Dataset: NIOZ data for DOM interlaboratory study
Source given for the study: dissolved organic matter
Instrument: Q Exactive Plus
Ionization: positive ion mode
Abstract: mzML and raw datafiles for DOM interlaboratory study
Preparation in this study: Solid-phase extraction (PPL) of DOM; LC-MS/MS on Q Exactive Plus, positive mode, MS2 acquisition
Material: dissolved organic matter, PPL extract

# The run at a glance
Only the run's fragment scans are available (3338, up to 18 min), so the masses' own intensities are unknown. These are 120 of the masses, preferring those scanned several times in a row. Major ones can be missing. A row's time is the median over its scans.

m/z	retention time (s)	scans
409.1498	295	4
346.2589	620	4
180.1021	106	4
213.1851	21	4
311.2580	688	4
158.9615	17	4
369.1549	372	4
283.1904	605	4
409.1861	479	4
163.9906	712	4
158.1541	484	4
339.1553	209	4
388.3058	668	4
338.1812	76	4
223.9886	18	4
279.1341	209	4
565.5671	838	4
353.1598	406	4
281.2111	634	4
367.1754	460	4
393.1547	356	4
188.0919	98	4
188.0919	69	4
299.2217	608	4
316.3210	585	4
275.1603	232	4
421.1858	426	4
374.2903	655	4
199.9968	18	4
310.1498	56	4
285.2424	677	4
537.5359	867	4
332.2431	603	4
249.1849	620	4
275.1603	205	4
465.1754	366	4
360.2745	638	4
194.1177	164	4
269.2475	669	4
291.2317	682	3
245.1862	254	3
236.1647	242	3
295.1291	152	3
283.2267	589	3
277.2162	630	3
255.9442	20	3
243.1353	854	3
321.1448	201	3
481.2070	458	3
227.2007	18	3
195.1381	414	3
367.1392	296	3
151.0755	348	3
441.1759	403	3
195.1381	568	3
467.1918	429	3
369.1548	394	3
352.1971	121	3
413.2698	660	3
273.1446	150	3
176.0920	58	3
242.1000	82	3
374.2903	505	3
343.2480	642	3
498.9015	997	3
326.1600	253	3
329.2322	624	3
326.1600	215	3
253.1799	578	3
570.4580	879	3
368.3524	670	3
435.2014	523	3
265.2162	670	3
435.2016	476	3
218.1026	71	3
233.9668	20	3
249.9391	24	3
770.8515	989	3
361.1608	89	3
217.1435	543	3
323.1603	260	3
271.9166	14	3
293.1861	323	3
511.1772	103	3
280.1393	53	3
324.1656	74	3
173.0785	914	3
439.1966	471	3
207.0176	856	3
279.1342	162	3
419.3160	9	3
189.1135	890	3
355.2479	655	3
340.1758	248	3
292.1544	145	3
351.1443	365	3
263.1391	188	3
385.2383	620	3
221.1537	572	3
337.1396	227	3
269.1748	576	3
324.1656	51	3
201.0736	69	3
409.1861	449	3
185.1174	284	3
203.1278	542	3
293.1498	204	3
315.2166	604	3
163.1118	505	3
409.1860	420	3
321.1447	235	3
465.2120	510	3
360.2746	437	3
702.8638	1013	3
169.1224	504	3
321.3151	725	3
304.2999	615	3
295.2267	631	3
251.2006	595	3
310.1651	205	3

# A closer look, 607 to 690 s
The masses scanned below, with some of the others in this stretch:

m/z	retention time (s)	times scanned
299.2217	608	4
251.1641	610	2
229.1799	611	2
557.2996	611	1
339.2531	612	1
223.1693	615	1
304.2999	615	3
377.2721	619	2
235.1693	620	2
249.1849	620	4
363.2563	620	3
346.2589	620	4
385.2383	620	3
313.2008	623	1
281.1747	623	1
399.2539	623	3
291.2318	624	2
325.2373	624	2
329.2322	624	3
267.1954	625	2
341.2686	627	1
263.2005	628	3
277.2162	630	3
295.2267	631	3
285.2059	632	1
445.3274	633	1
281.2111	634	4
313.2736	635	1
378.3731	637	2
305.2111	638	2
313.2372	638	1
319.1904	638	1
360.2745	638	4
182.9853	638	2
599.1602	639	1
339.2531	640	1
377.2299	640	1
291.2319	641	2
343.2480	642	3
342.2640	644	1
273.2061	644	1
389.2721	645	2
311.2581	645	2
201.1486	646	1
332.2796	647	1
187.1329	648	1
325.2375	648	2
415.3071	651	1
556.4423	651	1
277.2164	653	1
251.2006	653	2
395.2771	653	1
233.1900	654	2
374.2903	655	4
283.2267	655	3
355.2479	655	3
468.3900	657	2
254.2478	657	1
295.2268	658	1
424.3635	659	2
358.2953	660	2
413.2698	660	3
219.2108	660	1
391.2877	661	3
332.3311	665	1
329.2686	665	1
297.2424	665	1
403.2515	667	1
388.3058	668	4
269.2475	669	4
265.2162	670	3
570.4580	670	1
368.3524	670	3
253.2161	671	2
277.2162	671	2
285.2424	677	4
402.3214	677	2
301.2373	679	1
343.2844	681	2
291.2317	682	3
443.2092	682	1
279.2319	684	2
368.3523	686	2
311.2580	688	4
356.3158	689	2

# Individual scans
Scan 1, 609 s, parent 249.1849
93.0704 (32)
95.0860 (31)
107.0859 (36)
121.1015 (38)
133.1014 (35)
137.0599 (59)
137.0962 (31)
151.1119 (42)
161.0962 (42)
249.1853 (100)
Ion formula C16H25O2+; adduct and structure open.
Assigned peaks:
  249.1853: C16H25O2+ (precursor)
  161.0962: C11H13O+ (loss of C5H12O)
  151.1119: C10H15O+ (loss of C6H10O)
  137.0962: C9H13O+ (loss of C7H12O)
  137.0599: C8H9O2+ (loss of C8H16)
  133.1014: C10H13+ (loss of C6H12O2)
  121.1015: C9H13+ (loss of C7H12O2)
  107.0859: C8H11+ (loss of C8H14O2)
  95.0860: C7H11+ (loss of C9H14O2)
  93.0704: C7H9+ (loss of C9H16O2)

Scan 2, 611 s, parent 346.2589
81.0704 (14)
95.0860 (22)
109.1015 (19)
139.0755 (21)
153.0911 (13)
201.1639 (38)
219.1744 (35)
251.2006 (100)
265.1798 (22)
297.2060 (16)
Ion formula C18H36NO5+; adduct and structure open.
Assigned peaks:
  297.2060: C17H29O4+
  265.1798: C16H25O3+
  251.2006: C16H27O2+
  219.1744: C15H23O+
  201.1639: C15H21+
  153.0911: C9H13O2+
  139.0755: C8H11O2+
  109.1015: C8H13+
  95.0860: C7H11+
  81.0704: C6H9+

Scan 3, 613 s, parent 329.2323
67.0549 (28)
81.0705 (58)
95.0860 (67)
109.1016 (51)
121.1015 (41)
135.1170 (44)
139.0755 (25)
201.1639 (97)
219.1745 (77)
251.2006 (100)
Likely formula C18H32O5 ([M+H]+, ion C18H33O5+).
Assigned peaks:
  251.2006: C16H27O2+ (loss of C2H6O3)
  219.1745: C15H23O+
  201.1639: C15H21+
  139.0755: C8H11O2+ (loss of C10H22O3)
  135.1170: C10H15+ (loss of C8H18O5)
  121.1015: C9H13+
  109.1016: C8H13+
  95.0860: C7H11+
  81.0705: C6H9+
  67.0549: C5H7+

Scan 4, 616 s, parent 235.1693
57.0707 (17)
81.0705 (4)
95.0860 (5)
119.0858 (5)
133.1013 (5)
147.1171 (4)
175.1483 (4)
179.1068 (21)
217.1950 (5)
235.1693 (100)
Ion formula C15H23O2+; adduct and structure open.
Assigned peaks:
  235.1693: C15H23O2+ (precursor)
  179.1068: C11H15O2+ (loss of C4H8)
  175.1483: C13H19+ (loss of C2H4O2)
  147.1171: C11H15+ (loss of C4H8O2)
  133.1013: C10H13+ (loss of C5H10O2)
  119.0858: C9H11+ (loss of C6H12O2)
  95.0860: C7H11+ (loss of C8H12O2)
  81.0705: C6H9+ (loss of C9H14O2)
  57.0707: C4H9+ (loss of C11H14O2)

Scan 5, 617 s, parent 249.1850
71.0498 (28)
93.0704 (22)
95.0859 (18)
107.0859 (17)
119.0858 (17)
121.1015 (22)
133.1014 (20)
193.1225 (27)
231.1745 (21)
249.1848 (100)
Ion formula C16H25O2+; adduct and structure open.
Assigned peaks:
  249.1848: C16H25O2+ (precursor)
  231.1745: C16H23O+ (loss of H2O)
  193.1225: C12H17O2+ (loss of C4H8)
  133.1014: C10H13+ (loss of C6H12O2)
  121.1015: C9H13+ (loss of C7H12O2)
  119.0858: C9H11+ (loss of C7H14O2)
  107.0859: C8H11+ (loss of C8H14O2)
  95.0859: C7H11+ (loss of C9H14O2)
  93.0704: C7H9+ (loss of C9H16O2)
  71.0498: C4H7O+ (loss of C12H18O)

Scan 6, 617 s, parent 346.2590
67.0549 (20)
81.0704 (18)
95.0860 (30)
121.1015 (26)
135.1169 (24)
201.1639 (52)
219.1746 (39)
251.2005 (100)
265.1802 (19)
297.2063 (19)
Elutes with scan 3, and the two masses fit one molecule, C18H32O5, as [M+H]+ there and [M+NH4]+ here. The ion is then C18H36NO5+.
Assigned peaks:
  297.2063: C17H29O4+
  265.1802: C16H25O3+
  251.2005: C16H27O2+
  219.1746: C15H23O+
  201.1639: C15H21+
  135.1169: C10H15+
  121.1015: C9H13+
  95.0860: C7H11+
  81.0704: C6H9+
  67.0549: C5H7+

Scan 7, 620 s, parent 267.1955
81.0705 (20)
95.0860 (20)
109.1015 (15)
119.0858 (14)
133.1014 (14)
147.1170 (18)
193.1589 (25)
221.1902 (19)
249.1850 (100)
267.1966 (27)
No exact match. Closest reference: FA 18:2;O3 ([M+H-2H2O]+ 293.2111), shifted by -26.0157 (-C2H2). 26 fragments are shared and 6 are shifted. Ion formula C16H27O3+. The scaffold is a hypothesis.
Assigned peaks:
  267.1966: C16H27O3+ (precursor)
  249.1850: C16H25O2+ (loss of H2O)
  221.1902: C15H25O+ (loss of CH2O2)
  147.1170: C11H15+ (loss of C5H12O3)
  133.1014: C10H13+ (loss of C6H14O3)
  119.0858: C9H11+ (loss of C7H16O3)
  109.1015: C8H13+ (loss of C8H14O3)
  95.0860: C7H11+ (loss of C9H16O3)
  81.0705: C6H9+ (loss of C10H18O3)

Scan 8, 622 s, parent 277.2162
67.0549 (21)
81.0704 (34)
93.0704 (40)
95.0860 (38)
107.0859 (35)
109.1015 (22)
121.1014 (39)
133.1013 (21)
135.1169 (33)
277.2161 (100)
Ion formula C18H29O2+; adduct and structure open.
Assigned peaks:
  277.2161: C18H29O2+ (precursor)
  135.1169: C10H15+ (loss of C8H14O2)
  133.1013: C10H13+ (loss of C8H16O2)
  121.1014: C9H13+ (loss of C9H16O2)
  109.1015: C8H13+ (loss of C10H16O2)
  107.0859: C8H11+ (loss of C10H18O2)
  95.0860: C7H11+ (loss of C11H18O2)
  93.0704: C7H9+ (loss of C11H20O2)
  81.0704: C6H9+ (loss of C12H20O2)
  67.0549: C5H7+

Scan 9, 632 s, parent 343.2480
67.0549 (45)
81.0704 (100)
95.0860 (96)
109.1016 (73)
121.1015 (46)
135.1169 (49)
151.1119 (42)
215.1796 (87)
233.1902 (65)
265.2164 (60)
Likely formula C19H34O5 ([M+H]+, ion C19H35O5+). Likely class: Fatty Acyls.
Assigned peaks:
  265.2164: C17H29O2+ (loss of C2H6O3)
  233.1902: C16H25O+
  215.1796: C16H23+
  151.1119: C10H15O+ (loss of C9H20O4)
  135.1169: C10H15+
  121.1015: C9H13+
  109.1016: C8H13+
  95.0860: C7H11+
  81.0704: C6H9+
  67.0549: C5H7+

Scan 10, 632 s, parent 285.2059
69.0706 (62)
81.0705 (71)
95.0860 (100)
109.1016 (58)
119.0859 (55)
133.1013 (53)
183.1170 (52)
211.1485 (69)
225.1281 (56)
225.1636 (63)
Ion formula C16H29O4+; adduct and structure open.
Assigned peaks:
  183.1170: C14H15+
  133.1013: C10H13+
  119.0859: C9H11+
  109.1016: C8H13+ (loss of C8H16O4)
  95.0860: C7H11+ (loss of C9H18O4)
  81.0705: C6H9+
  69.0706: C5H9+

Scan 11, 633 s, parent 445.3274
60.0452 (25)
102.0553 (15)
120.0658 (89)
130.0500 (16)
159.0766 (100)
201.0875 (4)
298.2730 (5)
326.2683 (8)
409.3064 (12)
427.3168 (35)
Likely formula C23H44N2O6 ([M+H]+, ion C23H45N2O6+). Likely class: Carboxylic acids and derivatives.
Assigned peaks:
  427.3168: C23H43N2O5+ (loss of H2O)
  409.3064: C23H41N2O4+ (loss of 2 H2O)
  201.0875: C8H13N2O4+
  159.0766: C6H11N2O3+
  130.0500: C5H8NO3+
  120.0658: C4H10NO3+
  102.0553: C4H8NO2+
  60.0452: C2H6NO+

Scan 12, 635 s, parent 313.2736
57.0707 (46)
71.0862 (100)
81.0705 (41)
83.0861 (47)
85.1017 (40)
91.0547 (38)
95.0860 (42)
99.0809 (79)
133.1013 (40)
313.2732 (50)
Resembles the [M+H-H2O]+ spectrum of FA 18:1;O2 (m/z 297.2424); the precursor differs by +CH4. 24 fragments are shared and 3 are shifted. That gives C19H37O3+. The link is tentative.
Assigned peaks:
  313.2732: C19H37O3+ (precursor)
  133.1013: C10H13+
  99.0809: C6H11O+
  95.0860: C7H11+
  91.0547: C7H7+
  85.1017: C6H13+
  83.0861: C6H11+
  81.0705: C6H9+
  71.0862: C5H11+
  57.0707: C4H9+

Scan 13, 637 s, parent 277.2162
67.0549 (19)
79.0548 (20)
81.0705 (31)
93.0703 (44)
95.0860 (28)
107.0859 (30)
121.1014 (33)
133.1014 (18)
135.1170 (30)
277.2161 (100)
Ion formula C18H29O2+; adduct and structure open.
Assigned peaks:
  277.2161: C18H29O2+ (precursor)
  135.1170: C10H15+ (loss of C8H14O2)
  133.1014: C10H13+ (loss of C8H16O2)
  121.1014: C9H13+ (loss of C9H16O2)
  107.0859: C8H11+ (loss of C10H18O2)
  95.0860: C7H11+ (loss of C11H18O2)
  93.0703: C7H9+ (loss of C11H20O2)
  81.0705: C6H9+ (loss of C12H20O2)
  79.0548: C6H7+ (loss of C12H22O2)
  67.0549: C5H7+

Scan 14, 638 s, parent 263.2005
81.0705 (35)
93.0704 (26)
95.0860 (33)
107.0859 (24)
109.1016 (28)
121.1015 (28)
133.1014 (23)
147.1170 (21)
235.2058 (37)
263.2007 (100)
Ion formula C17H27O2+; adduct and structure open.
Assigned peaks:
  263.2007: C17H27O2+ (precursor)
  235.2058: C16H27O+ (loss of CO)
  147.1170: C11H15+ (loss of C6H12O2)
  133.1014: C10H13+ (loss of C7H14O2)
  121.1015: C9H13+ (loss of C8H14O2)
  109.1016: C8H13+ (loss of C9H14O2)
  107.0859: C8H11+ (loss of C9H16O2)
  95.0860: C7H11+ (loss of C10H16O2)
  93.0704: C7H9+ (loss of C10H18O2)
  81.0705: C6H9+ (loss of C11H18O2)

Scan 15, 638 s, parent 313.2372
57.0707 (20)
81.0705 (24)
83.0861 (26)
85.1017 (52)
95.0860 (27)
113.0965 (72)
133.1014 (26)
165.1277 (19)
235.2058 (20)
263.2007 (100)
Likely formula C18H32O4 ([M+H]+, ion C18H33O4+).
Assigned peaks:
  263.2007: C17H27O2+
  235.2058: C16H27O+ (loss of C2H6O3)
  165.1277: C11H17O+ (loss of C7H16O3)
  133.1014: C10H13+
  113.0965: C7H13O+
  95.0860: C7H11+
  85.1017: C6H13+
  83.0861: C6H11+
  81.0705: C6H9+
  57.0707: C4H9+

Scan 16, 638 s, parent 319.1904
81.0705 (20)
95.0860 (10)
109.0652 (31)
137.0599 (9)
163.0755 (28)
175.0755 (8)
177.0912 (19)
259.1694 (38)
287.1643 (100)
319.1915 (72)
Ion formula C19H27O4+; adduct and structure open.
Assigned peaks:
  319.1915: C19H27O4+ (precursor)
  287.1643: C18H23O3+ (loss of CH4O)
  259.1694: C17H23O2+ (loss of C2H4O2)
  177.0912: C11H13O2+ (loss of C8H14O2)
  175.0755: C11H11O2+ (loss of C8H16O2)
  163.0755: C10H11O2+ (loss of C9H16O2)
  137.0599: C8H9O2+ (loss of C11H18O2)
  109.0652: C7H9O+
  95.0860: C7H11+
  81.0705: C6H9+

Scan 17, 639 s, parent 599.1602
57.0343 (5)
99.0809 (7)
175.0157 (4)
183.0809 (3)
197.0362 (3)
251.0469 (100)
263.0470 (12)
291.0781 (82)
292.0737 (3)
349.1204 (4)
Likely formula C30H32O9P2 ([M+H]+, ion C30H33O9P2+). Likely class: Organic phosphoric acids and derivatives.
Assigned peaks:
  349.1204: C18H22O5P+
  291.0781: C15H16O4P+
  263.0470: C13H12O4P+
  251.0469: C12H12O4P+
  99.0809: C6H11O+
  57.0343: C3H5O+
Candidates for C30H32O9P2 [M+H]+, with the chance of each:
  CC(COP(=O)(Oc1ccccc1)Oc1ccccc1)OC(C)COP(=O)(Oc1ccccc1)Oc1ccccc1, p=11%
  O=P(OCCCOCCCOP(=O)(Oc1ccccc1)Oc1ccccc1)(Oc1ccccc1)Oc1ccccc1 (in silico), p=6%
  CC(COCC(C)OP(=O)(Oc1ccccc1)Oc1ccccc1)OP(=O)(Oc1ccccc1)Oc1ccccc1 (in silico), p=4%
  other, p=79%

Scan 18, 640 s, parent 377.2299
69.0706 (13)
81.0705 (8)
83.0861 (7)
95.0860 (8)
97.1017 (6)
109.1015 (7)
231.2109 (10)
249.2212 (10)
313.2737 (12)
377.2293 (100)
Likely formula C20H34O5 ([M+Na]+, ion C20H34NaO5+). This ion alone may not settle the call.
Assigned peaks:
  377.2293: C20H34NaO5+ (precursor)
  249.2212: C17H29O+ (loss of C3H5NaO4)
  231.2109: C17H27+ (loss of C3H7NaO5)
  109.1015: C8H13+
  97.1017: C7H13+
  95.0860: C7H11+
  83.0861: C6H11+
  81.0705: C6H9+
  69.0706: C5H9+

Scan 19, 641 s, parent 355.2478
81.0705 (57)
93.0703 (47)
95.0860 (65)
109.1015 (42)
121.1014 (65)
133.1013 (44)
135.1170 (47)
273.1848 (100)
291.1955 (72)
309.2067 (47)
Likely formula C20H34O5 ([M+H]+, ion C20H35O5+).
Assigned peaks:
  309.2067: C18H29O4+ (loss of C2H6O)
  291.1955: C18H27O3+
  135.1170: C10H15+
  133.1013: C10H13+
  121.1014: C9H13+
  109.1015: C8H13+
  95.0860: C7H11+
  93.0703: C7H9+
  81.0705: C6H9+

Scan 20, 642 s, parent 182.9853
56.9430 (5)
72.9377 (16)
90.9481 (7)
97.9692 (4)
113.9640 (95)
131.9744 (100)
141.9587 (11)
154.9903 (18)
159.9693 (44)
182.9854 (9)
Likely inorganic or metal-containing ion.

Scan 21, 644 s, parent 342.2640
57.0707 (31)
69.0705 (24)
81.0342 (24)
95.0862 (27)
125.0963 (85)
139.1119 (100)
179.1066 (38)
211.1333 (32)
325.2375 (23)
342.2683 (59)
Neutral losses: NH3 to 325.2375. Fragments with one fitting formula: 139.1119 C9H15O+, 125.0963 C8H13O+, 95.0862 C7H11+, 81.0342 C5H5O+, 69.0705 C5H9+.

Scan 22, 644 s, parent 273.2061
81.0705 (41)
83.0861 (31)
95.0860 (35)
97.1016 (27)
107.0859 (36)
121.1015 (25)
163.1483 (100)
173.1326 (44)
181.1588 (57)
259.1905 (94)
Likely formula C15H28O4 ([M+H]+, ion C15H29O4+). Likely class: Fatty Acyls.
Assigned peaks:
  259.1905: C14H27O4+ (loss of CH2)
  181.1588: C12H21O+ (loss of C3H8O3)
  173.1326: C13H17+
  163.1483: C12H19+
  121.1015: C9H13+
  107.0859: C8H11+
  97.1016: C7H13+ (loss of C8H16O4)
  95.0860: C7H11+ (loss of C8H18O4)
  83.0861: C6H11+ (loss of C9H18O4)
  81.0705: C6H9+ (loss of C9H20O4)
Candidates for C15H28O4 [M+H]+, with the chance of each:
  Dimethyl brassylate, COC(=O)CCCCCCCCCCCC(=O)OC, p=15%
  other, p=85%

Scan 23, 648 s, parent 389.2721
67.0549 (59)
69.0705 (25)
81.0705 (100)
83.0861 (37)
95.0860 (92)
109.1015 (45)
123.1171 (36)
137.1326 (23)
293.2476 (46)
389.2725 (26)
Ranked ion formulas (unconfirmed): C21H41O4S+ 0.52. Top candidate: [M+H]+ of C21H40O4S. If C21H41O4S+: fragments: 293.2476 C19H33O2+, 137.1326 C10H17+, 123.1171 C9H15+, 109.1015 C8H13+, 95.0860 C7H11+, 83.0861 C6H11+, 81.0705 C6H9+, 69.0705 C5H9+, 67.0549 C5H7+.

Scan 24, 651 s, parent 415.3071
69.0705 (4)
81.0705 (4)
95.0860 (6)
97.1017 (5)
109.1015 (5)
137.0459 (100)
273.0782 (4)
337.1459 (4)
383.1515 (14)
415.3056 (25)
Ranked ion formulas (unconfirmed): C24H39N4O2+ 0.29. Fragments with one fitting formula: 137.0459 C5H5N4O+, 95.0860 C7H11+.

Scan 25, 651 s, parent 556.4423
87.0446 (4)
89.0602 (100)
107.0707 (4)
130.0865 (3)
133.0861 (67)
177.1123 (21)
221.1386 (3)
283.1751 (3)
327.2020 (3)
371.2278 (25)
Likely Octaethylene glycol monododecyl ether, CCCCCCCCCCCCOCCOCCOCCOCCOCCOCCOCCOCCO or a close isomer (C28H58O9, [M+NH4]+). Likely class: Organooxygen compounds.
Assigned peaks:
  371.2278: C16H35O9+ (loss of C12H27N)
  177.1123: C8H17O4+
  133.0861: C6H13O3+
  107.0707: C4H11O3+
  89.0602: C4H9O2+

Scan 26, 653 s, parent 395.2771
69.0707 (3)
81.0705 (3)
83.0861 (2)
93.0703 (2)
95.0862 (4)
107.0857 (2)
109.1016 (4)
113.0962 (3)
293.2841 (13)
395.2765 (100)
Fragments with one fitting formula: 113.0962 C7H13O+, 109.1016 C8H13+, 107.0857 C8H11+, 95.0862 C7H11+, 93.0703 C7H9+, 83.0861 C6H11+, 81.0705 C6H9+.

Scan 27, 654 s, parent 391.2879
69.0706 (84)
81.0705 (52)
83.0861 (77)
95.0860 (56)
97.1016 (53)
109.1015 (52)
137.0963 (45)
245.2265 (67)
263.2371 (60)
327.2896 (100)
Ranked ion formulas (unconfirmed): C21H43O4S+ 0.47. Fragments with one fitting formula: 137.0963 C9H13O+, 109.1015 C8H13+, 97.1016 C7H13+, 95.0860 C7H11+, 83.0861 C6H11+, 81.0705 C6H9+, 69.0706 C5H9+.

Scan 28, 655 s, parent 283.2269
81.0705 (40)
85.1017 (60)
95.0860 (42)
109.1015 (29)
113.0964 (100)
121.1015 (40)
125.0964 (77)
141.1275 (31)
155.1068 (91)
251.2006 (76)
Tentatively the lipid FA 16:2;O methyl ester (C17H30O3, [M+H]+).
Assigned peaks:
  251.2006: C16H27O2+ (loss of CH4O)
  155.1068: C9H15O2+ (loss of C8H16O)
  141.1275: C9H17O+ (loss of C8H14O2)
  125.0964: C8H13O+ (loss of C9H18O2)
  121.1015: C9H13+ (loss of C8H18O3)
  113.0964: C7H13O+ (loss of C10H18O2)
  109.1015: C8H13+ (loss of C9H18O3)
  95.0860: C7H11+ (loss of C10H20O3)
  85.1017: C6H13+ (loss of C11H18O3)
  81.0705: C6H9+

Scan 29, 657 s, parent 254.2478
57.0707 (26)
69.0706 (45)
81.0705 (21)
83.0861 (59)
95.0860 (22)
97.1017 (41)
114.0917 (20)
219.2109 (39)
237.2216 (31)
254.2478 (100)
Likely formula C16H31NO ([M+H]+, ion C16H32NO+). Likely class: Fatty Acyls.
Assigned peaks:
  254.2478: C16H32NO+ (precursor)
  237.2216: C16H29O+ (loss of NH3)
  219.2109: C16H27+ (loss of H2O + NH3)
  114.0917: C6H12NO+ (loss of C10H20)
  97.1017: C7H13+ (loss of C9H19NO)
  95.0860: C7H11+ (loss of C9H21NO)
  83.0861: C6H11+ (loss of C10H21NO)
  81.0705: C6H9+ (loss of C10H23NO)
  69.0706: C5H9+ (loss of C11H23NO)
  57.0707: C4H9+ (loss of C12H23NO)

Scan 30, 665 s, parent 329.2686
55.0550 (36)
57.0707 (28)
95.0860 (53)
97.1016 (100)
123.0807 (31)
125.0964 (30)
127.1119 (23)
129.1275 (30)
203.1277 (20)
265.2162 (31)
Likely formula C19H36O4 ([M+H]+, ion C19H37O4+).
Assigned peaks:
  265.2162: C17H29O2+
  203.1277: C10H19O4+ (loss of C9H18)
  129.1275: C8H17O+
  127.1119: C8H15O+
  125.0964: C8H13O+
  123.0807: C8H11O+
  97.1016: C7H13+
  95.0860: C7H11+
  57.0707: C4H9+
  55.0550: C4H7+

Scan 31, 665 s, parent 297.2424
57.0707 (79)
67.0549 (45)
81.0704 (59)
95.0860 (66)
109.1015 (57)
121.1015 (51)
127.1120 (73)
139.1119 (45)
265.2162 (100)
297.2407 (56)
Neutral losses: CH4O to 265.2162. Fragments with one fitting formula: 139.1119 C9H15O+, 127.1120 C8H15O+, 121.1015 C9H13+, 109.1015 C8H13+, 95.0860 C7H11+, 81.0704 C6H9+, 67.0549 C5H7+.

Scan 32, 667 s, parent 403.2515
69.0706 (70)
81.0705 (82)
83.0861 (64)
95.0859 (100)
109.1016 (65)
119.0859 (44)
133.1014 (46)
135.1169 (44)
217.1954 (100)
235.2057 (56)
Ranked ion formulas (unconfirmed): C21H39O5S+ 0.37. Fragments with one fitting formula: 135.1169 C10H15+, 133.1014 C10H13+, 119.0859 C9H11+, 109.1016 C8H13+, 95.0859 C7H11+, 83.0861 C6H11+, 81.0705 C6H9+, 69.0706 C5H9+.

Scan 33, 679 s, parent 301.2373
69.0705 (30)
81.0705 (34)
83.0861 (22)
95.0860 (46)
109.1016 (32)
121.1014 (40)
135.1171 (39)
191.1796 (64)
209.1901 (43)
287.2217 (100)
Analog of MG 18:1; mass difference -56.0626, -C4H8. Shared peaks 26, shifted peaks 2. Likely C17H32O4, observed as [M+H]+. The formula is firmer than the structure.
Assigned peaks:
  209.1901: C14H25O+ (loss of C3H8O3)
  191.1796: C14H23+
  135.1171: C10H15+
  121.1014: C9H13+
  109.1016: C8H13+ (loss of C9H20O4)
  95.0860: C7H11+
  83.0861: C6H11+
  81.0705: C6H9+
  69.0705: C5H9+

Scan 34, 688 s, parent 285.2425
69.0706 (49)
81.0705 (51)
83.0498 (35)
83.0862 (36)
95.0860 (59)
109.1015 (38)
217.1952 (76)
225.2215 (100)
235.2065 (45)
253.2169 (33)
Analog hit: Methyl 12-hydroxyoctadecanoate | CCCCCCC(O)CCCCCCCCCCC(=O)OC | [M+H]+ | delta -30.0470 | -C2H6. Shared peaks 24, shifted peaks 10. So [M+H]+ of C17H32O3. Treat the relationship as a lead only.
Assigned peaks:
  235.2065: C16H27O+
  217.1952: C16H25+
  109.1015: C8H13+ (loss of C9H20O3)
  95.0860: C7H11+ (loss of C10H22O3)
  83.0862: C6H11+
  83.0498: C5H7O+
  81.0705: C6H9+
  69.0706: C5H9+

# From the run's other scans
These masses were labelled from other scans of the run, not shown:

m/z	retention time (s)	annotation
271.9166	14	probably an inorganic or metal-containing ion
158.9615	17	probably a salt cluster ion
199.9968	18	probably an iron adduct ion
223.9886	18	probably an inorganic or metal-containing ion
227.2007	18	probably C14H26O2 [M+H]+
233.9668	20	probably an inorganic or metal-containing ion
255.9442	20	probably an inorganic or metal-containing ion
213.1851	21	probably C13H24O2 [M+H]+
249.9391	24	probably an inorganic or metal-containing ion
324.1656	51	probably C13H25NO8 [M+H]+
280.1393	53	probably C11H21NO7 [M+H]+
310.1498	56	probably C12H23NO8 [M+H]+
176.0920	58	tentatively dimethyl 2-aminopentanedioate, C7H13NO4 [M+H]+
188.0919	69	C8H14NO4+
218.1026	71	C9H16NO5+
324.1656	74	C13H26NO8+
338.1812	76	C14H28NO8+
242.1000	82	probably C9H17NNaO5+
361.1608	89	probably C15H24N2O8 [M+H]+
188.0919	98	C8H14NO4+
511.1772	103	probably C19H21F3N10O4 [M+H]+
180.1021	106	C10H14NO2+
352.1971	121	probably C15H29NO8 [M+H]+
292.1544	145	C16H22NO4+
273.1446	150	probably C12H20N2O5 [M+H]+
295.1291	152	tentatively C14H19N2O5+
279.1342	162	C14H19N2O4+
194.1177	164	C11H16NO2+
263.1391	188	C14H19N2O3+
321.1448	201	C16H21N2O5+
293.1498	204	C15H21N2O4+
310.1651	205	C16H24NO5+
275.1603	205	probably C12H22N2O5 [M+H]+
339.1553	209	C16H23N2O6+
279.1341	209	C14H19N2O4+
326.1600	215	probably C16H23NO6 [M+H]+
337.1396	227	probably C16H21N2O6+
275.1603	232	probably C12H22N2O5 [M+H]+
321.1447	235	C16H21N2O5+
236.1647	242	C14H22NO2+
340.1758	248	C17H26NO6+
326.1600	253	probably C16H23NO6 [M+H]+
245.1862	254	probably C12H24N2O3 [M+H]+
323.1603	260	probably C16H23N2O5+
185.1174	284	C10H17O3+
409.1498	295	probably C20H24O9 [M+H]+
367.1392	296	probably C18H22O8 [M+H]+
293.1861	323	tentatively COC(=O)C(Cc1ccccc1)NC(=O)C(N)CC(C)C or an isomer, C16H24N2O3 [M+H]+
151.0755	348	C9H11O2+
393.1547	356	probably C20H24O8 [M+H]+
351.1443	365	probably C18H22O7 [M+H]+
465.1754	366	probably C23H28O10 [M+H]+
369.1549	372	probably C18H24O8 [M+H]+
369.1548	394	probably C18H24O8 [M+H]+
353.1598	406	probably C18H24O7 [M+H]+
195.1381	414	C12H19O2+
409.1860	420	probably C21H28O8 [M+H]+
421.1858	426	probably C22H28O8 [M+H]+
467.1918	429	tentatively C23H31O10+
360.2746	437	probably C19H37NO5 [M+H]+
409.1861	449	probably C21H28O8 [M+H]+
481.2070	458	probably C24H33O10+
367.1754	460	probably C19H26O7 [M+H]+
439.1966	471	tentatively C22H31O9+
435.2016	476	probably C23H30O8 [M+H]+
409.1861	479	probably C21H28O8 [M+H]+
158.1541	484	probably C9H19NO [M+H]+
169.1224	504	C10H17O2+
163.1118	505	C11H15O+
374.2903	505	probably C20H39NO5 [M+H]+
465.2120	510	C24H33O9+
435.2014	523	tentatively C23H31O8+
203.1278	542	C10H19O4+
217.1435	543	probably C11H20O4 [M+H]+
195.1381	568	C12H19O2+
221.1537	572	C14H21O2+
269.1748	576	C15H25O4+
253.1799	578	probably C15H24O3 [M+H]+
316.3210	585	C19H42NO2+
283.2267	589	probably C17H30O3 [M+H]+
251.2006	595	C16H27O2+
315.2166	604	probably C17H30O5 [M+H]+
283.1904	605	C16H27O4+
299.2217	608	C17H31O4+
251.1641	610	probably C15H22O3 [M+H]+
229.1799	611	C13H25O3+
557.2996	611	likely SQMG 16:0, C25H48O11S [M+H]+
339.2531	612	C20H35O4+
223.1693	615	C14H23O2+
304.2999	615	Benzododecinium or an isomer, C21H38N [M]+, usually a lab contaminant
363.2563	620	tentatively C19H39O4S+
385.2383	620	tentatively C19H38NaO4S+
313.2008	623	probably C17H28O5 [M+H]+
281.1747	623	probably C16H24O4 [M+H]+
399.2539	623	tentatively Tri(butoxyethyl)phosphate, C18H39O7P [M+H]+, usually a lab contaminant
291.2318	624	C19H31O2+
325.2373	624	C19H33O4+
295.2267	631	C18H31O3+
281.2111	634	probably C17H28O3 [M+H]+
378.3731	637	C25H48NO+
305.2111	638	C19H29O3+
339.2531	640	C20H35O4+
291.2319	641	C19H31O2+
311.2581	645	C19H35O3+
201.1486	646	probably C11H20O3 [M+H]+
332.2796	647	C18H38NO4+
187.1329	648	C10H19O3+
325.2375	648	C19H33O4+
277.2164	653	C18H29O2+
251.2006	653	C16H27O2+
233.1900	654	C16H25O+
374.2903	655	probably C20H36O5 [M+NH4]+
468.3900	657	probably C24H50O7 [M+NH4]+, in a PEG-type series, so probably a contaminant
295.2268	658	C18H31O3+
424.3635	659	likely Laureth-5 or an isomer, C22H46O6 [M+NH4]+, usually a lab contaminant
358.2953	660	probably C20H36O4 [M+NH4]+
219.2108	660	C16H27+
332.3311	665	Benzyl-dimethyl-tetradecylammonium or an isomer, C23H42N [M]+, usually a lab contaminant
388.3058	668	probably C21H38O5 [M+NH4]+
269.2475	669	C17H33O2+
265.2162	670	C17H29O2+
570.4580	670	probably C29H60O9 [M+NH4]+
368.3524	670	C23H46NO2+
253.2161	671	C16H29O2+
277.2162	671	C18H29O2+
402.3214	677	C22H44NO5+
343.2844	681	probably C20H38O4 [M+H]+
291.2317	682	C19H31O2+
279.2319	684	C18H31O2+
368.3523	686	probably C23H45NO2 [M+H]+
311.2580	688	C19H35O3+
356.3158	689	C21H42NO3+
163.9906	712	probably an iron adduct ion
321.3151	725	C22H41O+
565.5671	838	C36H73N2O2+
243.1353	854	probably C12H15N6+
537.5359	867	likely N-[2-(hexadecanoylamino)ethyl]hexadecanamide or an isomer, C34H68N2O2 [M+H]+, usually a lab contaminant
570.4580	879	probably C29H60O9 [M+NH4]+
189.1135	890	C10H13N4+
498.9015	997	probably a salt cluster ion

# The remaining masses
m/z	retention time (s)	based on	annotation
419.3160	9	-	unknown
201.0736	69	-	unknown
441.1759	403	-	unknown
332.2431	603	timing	probably [M+NH4]+ of the molecule that gives 315.2166 (C17H30O5)
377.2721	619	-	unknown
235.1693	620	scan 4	C15H23O2+
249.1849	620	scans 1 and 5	C16H25O2+
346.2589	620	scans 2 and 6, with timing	probably [M+NH4]+ of the molecule that gives 329.2322 (C18H32O5)
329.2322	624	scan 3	probably C18H32O5 [M+H]+
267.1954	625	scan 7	C16H27O3+
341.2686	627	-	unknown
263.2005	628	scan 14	C17H27O2+
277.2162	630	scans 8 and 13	C18H29O2+
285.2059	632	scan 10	C16H29O4+
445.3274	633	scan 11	probably C23H44N2O6 [M+H]+
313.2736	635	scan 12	C19H37O3+
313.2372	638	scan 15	probably C18H32O4 [M+H]+
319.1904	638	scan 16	C19H27O4+
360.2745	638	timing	probably [M+NH4]+ of the molecule that gives 343.2480 (C19H34O5)
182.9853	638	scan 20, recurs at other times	probably an inorganic or metal-containing ion (perhaps background, or a peak's tail)
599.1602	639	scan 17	probably C30H32O9P2 [M+H]+
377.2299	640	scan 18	probably C20H34O5 [M+Na]+
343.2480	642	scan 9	probably C19H34O5 [M+H]+
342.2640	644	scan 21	unknown
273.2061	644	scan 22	probably C15H28O4 [M+H]+
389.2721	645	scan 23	unknown
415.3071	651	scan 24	unknown
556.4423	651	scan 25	likely Octaethylene glycol monododecyl ether or an isomer, C28H58O9 [M+NH4]+, usually a lab contaminant
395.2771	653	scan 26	unknown
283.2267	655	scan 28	tentatively FA 16:2;O methyl ester, C17H30O3 [M+H]+
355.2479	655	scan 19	probably C20H34O5 [M+H]+
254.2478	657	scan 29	probably C16H31NO [M+H]+
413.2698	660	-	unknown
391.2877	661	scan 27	unknown
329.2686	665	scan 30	probably C19H36O4 [M+H]+
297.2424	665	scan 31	unknown
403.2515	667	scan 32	unknown
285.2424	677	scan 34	probably C17H32O3 [M+H]+
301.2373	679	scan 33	probably C17H32O4 [M+H]+
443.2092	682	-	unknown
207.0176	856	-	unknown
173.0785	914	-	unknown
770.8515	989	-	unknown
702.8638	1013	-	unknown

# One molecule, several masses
- At 604 s, 2 masses probably come from one molecule, C17H30O5: 315.2166 [M+H]+ and 332.2431 [M+NH4]+.
- At 624 s, 2 masses probably come from one molecule, C18H32O5: 329.2322 [M+H]+ and 346.2589 [M+NH4]+.
- At 642 s, 2 masses probably come from one molecule, C19H34O5: 343.2480 [M+H]+ and 360.2745 [M+NH4]+.